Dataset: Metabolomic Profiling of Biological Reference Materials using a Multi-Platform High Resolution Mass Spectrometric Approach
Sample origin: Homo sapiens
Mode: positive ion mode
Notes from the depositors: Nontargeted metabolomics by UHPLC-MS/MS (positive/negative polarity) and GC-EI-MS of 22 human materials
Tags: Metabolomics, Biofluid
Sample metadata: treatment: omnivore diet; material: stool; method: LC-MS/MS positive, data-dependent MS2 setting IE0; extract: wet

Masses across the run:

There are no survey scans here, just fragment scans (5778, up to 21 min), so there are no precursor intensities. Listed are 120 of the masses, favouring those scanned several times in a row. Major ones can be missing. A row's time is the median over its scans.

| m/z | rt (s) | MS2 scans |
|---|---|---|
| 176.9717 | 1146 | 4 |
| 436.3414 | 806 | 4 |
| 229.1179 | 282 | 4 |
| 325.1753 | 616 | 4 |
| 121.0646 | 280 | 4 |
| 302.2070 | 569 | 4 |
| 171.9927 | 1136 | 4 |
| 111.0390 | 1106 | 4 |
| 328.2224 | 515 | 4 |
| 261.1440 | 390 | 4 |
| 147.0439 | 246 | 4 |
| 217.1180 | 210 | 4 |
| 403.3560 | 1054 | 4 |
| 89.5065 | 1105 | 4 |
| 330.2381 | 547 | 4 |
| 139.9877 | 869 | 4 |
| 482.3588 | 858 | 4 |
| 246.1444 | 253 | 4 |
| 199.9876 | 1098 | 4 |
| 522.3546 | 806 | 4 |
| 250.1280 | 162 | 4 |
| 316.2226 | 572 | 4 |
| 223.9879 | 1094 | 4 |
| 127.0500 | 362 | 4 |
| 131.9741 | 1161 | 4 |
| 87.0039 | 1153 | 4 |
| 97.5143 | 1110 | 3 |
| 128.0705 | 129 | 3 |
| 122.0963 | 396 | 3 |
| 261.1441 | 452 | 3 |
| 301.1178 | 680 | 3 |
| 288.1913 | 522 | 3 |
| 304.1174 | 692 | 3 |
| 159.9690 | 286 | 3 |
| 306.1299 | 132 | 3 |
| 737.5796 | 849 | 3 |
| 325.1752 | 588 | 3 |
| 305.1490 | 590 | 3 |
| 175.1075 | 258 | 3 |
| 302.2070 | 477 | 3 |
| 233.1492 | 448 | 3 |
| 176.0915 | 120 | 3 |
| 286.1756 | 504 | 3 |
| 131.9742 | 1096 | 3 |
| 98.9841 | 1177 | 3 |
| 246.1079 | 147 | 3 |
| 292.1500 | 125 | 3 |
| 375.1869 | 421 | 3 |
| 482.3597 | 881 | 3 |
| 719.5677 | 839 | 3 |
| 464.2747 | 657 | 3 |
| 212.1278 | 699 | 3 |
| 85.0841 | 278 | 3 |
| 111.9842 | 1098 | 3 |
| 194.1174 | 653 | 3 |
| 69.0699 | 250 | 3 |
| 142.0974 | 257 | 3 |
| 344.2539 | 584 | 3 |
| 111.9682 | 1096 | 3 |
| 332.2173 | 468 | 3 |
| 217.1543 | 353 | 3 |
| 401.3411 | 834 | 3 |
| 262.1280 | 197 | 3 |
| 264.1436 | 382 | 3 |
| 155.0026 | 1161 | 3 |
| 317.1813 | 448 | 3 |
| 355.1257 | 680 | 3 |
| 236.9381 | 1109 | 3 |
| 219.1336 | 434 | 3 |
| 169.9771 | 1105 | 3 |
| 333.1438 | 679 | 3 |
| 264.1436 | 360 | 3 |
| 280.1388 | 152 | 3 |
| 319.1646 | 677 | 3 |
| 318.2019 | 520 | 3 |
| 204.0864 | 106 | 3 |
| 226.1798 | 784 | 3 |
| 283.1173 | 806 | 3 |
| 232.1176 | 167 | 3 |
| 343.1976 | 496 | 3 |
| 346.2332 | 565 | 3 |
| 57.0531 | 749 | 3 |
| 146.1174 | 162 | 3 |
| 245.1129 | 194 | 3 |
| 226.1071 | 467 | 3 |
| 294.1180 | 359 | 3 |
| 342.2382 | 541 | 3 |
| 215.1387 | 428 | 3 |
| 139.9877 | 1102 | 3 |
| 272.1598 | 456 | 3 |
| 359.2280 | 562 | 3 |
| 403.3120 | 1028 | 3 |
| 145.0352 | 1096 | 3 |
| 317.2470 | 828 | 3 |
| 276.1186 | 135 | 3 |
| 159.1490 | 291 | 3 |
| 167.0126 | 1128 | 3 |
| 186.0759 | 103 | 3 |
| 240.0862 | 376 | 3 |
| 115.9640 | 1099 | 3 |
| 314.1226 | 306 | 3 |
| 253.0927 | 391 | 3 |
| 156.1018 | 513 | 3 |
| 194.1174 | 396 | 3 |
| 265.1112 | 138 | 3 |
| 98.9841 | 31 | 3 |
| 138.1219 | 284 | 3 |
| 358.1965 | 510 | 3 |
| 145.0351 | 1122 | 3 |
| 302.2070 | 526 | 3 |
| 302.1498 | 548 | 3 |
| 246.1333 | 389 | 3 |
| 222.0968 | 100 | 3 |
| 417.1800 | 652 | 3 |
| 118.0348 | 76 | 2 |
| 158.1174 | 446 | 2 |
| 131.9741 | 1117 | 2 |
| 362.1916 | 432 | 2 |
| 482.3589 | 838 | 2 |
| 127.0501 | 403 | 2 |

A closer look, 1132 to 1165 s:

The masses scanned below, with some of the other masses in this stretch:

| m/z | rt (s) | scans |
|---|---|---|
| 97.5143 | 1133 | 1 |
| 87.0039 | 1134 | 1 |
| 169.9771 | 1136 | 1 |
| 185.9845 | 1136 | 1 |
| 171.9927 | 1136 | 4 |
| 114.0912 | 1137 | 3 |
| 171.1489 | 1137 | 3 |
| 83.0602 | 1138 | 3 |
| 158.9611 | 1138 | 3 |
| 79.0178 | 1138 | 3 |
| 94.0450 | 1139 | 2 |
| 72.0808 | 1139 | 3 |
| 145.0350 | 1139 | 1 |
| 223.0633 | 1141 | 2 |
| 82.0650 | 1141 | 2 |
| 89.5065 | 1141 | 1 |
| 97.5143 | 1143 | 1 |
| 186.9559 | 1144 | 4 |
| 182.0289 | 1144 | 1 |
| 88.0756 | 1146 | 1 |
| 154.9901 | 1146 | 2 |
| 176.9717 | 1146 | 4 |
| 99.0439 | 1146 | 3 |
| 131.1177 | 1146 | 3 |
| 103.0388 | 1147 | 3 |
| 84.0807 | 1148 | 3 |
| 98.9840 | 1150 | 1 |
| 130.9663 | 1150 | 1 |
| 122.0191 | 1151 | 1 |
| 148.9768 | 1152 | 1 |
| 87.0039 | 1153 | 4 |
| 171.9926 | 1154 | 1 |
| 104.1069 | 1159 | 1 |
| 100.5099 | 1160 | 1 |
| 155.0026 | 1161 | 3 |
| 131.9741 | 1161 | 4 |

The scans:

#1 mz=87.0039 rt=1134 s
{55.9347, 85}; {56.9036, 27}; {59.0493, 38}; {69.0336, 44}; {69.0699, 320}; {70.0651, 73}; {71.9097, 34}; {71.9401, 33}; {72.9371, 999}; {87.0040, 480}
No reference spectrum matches. No confident formula.

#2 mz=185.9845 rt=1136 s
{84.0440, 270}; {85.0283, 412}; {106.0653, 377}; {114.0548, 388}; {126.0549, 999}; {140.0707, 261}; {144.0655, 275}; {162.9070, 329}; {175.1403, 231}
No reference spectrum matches. No confident formula.

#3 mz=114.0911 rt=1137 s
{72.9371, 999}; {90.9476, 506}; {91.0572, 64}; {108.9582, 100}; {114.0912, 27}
Best ion formula, uncertain: C6H12NO+. Some main peaks are unassigned, so the spectrum may be mixed.

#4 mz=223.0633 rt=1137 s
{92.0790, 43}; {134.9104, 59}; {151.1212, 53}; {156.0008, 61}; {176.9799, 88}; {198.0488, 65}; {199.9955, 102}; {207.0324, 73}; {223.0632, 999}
Reads as siloxane background ion. A better scan would help confirm this. Estimated probability 0.93.

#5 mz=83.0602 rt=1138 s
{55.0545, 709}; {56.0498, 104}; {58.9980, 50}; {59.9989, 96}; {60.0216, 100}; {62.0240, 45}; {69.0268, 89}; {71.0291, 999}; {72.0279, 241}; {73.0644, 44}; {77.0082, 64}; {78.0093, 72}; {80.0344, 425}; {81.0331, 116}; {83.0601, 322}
C4H7N2+; most likely C4H6N2 as [M+H]+. No structure assigned. Some main peaks are unassigned, so the spectrum may be mixed.

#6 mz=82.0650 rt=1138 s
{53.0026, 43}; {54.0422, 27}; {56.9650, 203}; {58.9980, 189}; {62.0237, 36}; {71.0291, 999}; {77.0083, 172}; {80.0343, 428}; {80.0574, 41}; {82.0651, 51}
Composition C5H8N+; not identified further. This ion alone may not settle the call. Some main peaks are unassigned, so the spectrum may be mixed.

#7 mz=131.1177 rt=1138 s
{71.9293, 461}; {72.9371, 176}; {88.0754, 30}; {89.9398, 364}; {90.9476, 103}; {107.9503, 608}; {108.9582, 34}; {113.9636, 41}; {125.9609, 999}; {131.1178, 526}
Composition C6H15N2O+; not identified further. Some main peaks are unassigned, so the spectrum may be mixed.

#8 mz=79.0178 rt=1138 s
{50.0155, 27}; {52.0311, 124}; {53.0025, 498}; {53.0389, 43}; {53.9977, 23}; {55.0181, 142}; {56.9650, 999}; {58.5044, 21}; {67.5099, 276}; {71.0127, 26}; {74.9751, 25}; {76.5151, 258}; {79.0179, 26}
Composition C5H3O+; not identified further. May be an in-source fragment.

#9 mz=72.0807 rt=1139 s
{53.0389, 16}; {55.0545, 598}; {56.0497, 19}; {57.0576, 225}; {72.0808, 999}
C4H10N+; most likely C4H9N as [M+H]+. No structure assigned. Estimated probability 0.92.
Assigned peaks: m/z 55.0545 C4H7+; m/z 72.0808 precursor
Possible structures (probability): 12% Pyrrolidine, C1CCNC1 as [M+H]+; 5% 1-amino-2-methylpropan-2-ol, CC(C)(O)CN as [M+H-H2O]+; 83% not listed

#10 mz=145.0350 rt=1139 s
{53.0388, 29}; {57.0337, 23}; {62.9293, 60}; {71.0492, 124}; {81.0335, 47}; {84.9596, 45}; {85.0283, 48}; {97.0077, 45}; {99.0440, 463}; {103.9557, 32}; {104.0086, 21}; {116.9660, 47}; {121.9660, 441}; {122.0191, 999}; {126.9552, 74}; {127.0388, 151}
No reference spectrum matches. No confident formula. Fragments with one fitting formula: 99.0440 C5H7O2+, 71.0492 C4H7O+.

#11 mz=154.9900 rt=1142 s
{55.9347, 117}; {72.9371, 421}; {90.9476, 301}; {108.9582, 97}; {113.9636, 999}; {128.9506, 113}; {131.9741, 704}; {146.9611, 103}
Reads as inorganic or metal-containing ion. Estimated probability 0.80.

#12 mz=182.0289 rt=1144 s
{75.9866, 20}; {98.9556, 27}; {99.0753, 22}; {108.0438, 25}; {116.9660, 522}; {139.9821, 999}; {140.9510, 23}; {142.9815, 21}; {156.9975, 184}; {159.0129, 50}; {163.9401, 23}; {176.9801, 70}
Reads as inorganic or metal-containing ion. Estimated probability 0.80.

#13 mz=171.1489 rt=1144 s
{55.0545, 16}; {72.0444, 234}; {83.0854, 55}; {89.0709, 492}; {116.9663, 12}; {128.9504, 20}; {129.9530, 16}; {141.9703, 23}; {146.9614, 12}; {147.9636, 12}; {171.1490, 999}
C9H19N2O+; most likely C9H18N2O as [M+H]+. No structure assigned. Estimated probability 0.89.
Assigned peaks: m/z 72.0444 C3H6NO+; m/z 83.0854 C6H11+; m/z 89.0709 C3H9N2O+; m/z 171.1490 precursor
Possible structures for C9H18N2O [M+H]+ (probability): 28% 3-Cyclohexyl-1,1-dimethylurea, CN(C)C(=O)NC1CCCCC1; 72% not listed

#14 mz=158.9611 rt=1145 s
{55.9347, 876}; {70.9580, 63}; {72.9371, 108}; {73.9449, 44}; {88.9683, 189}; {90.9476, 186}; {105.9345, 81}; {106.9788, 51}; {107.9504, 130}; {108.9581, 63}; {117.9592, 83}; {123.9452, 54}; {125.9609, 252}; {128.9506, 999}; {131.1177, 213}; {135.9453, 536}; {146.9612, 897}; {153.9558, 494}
Reads as inorganic or metal-containing ion. Estimated probability 0.80.

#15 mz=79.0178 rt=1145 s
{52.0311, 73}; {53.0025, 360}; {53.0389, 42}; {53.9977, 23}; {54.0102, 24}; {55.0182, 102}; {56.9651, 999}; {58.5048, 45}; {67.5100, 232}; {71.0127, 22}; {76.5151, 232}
Composition C5H3O+; not identified further. May be an in-source fragment.

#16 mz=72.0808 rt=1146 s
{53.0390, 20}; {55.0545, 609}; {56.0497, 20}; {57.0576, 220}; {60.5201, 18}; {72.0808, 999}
C4H10N+; most likely C4H9N as [M+H]+. No structure assigned. Estimated probability 0.92.
Assigned peaks: m/z 55.0545 C4H7+; m/z 72.0808 precursor
Possible structures (probability): 12% Pyrrolidine, C1CCNC1 as [M+H]+; 5% 1-amino-2-methylpropan-2-ol, CC(C)(O)CN as [M+H-H2O]+; 83% not listed

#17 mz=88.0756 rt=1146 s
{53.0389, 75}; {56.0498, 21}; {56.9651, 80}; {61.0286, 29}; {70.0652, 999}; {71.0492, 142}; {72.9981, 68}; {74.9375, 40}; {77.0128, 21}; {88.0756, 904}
Best ion formula, uncertain: C4H10NO+. May be an in-source fragment. Estimated probability 0.79.
Assigned peaks: m/z 53.0389 C4H5+; m/z 70.0652 C4H8N+; m/z 71.0492 C4H7O+; m/z 88.0756 precursor

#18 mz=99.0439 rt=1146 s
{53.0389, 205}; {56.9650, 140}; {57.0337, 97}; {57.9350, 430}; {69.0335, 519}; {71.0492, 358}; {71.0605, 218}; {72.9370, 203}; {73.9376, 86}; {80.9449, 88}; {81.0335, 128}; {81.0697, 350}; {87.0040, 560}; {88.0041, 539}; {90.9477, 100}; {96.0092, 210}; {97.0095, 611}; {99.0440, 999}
Best ion formula, uncertain: C5H7O2+.

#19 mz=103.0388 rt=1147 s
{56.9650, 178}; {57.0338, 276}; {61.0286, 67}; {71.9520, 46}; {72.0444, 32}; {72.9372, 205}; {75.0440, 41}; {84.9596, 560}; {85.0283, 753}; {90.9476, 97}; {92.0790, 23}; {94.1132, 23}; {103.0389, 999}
C4H7O3+; most likely C4H6O3 as [M+H]+. No structure assigned.

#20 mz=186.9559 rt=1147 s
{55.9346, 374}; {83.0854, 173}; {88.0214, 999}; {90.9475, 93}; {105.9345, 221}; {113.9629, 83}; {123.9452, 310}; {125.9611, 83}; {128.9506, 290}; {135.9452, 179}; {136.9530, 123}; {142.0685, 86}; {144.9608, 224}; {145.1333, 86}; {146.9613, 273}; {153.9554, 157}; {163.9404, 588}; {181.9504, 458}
Reads as inorganic or metal-containing ion. Estimated probability 0.80.

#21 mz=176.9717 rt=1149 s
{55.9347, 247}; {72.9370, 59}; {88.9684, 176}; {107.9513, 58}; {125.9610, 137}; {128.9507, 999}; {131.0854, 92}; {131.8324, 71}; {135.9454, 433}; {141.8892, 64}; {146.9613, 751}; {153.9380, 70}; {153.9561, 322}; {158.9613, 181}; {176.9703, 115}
Reads as inorganic or metal-containing ion. Estimated probability 0.80.

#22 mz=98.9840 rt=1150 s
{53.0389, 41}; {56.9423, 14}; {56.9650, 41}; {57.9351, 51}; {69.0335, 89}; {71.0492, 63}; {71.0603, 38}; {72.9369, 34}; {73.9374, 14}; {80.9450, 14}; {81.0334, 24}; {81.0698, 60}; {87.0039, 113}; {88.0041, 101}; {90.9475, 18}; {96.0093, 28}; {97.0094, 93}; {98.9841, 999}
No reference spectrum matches. No confident formula.

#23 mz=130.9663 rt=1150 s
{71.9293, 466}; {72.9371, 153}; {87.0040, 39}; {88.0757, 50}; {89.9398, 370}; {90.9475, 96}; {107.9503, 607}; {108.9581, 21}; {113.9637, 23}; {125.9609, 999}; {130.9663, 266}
Reads as inorganic or metal-containing ion. Estimated probability 0.80.

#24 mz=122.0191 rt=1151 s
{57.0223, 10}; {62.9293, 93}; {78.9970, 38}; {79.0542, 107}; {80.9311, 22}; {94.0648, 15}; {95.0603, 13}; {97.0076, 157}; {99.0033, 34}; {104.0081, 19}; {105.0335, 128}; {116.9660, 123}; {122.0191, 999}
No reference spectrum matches. No confident formula. Mass differences fit H2O to 104.0081.

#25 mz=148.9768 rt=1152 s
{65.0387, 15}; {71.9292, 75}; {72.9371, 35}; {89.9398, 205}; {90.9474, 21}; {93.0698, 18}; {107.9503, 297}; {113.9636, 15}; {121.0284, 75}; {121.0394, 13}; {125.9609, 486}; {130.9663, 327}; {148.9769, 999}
Reads as inorganic or metal-containing ion. Estimated probability 0.80.

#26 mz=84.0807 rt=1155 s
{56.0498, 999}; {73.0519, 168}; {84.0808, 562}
Best ion formula, uncertain: C5H10N+. Estimated probability 0.54.
Assigned peaks: m/z 56.0498 C3H6N+; m/z 84.0808 precursor

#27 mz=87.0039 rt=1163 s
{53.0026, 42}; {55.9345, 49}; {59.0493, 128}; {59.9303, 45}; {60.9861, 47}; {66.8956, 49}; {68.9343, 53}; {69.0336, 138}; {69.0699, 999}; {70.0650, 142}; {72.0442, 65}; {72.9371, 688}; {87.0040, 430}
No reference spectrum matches. No confident formula.

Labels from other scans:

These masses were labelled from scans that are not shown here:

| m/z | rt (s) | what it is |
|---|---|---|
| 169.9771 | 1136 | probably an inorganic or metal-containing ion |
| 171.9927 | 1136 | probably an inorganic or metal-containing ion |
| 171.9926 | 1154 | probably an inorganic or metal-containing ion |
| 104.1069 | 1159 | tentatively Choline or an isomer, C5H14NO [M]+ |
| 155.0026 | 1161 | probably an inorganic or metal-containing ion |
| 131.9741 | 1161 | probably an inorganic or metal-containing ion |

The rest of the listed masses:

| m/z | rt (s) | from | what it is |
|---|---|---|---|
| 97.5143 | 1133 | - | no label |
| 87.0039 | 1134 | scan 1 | no label |
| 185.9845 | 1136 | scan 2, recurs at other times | no label (perhaps background, or a peak's tail) |
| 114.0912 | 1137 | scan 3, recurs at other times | tentatively C6H12NO+ (the spectrum may be mixed) (perhaps background, or a peak's tail) |
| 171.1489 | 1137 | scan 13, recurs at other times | probably C9H18N2O [M+H]+ (perhaps background, or a peak's tail) |
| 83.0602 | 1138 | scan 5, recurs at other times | probably C4H6N2 [M+H]+ (the spectrum may be mixed) (perhaps background, or a peak's tail) |
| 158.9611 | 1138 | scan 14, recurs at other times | probably an inorganic or metal-containing ion (perhaps background, or a peak's tail) |
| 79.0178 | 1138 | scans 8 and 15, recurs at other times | probably C5H3O+ (perhaps background, or a peak's tail) |
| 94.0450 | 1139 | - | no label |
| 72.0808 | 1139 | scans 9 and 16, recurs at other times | probably C4H9N [M+H]+ (perhaps background, or a peak's tail) |
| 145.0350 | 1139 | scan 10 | no label |
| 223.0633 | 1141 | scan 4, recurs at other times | probably a siloxane background ion (perhaps background, or a peak's tail) |
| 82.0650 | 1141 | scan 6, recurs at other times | probably C5H8N+ (the spectrum may be mixed) (perhaps background, or a peak's tail) |
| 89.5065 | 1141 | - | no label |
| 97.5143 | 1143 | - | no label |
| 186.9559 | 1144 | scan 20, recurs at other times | probably an inorganic or metal-containing ion (perhaps background, or a peak's tail) |
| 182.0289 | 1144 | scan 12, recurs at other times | probably an inorganic or metal-containing ion (perhaps background, or a peak's tail) |
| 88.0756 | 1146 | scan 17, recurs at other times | tentatively C4H10NO+ (perhaps background, or a peak's tail) |
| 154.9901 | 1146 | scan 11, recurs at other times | probably an inorganic or metal-containing ion (perhaps background, or a peak's tail) |
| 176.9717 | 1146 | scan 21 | probably an inorganic or metal-containing ion |
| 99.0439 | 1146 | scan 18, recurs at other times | tentatively C5H7O2+ (perhaps background, or a peak's tail) |
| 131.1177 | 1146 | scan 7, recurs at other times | probably C6H15N2O+ (the spectrum may be mixed) (perhaps background, or a peak's tail) |
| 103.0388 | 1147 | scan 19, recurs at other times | probably C4H6O3 [M+H]+ (perhaps background, or a peak's tail) |
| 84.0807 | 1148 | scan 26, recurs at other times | tentatively C5H10N+ (perhaps background, or a peak's tail) |
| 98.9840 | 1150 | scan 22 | no label |
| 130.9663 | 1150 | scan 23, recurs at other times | probably an inorganic or metal-containing ion (perhaps background, or a peak's tail) |
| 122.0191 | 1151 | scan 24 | no label |
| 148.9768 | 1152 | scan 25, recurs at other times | probably an inorganic or metal-containing ion (perhaps background, or a peak's tail) |
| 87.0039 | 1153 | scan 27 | no label |
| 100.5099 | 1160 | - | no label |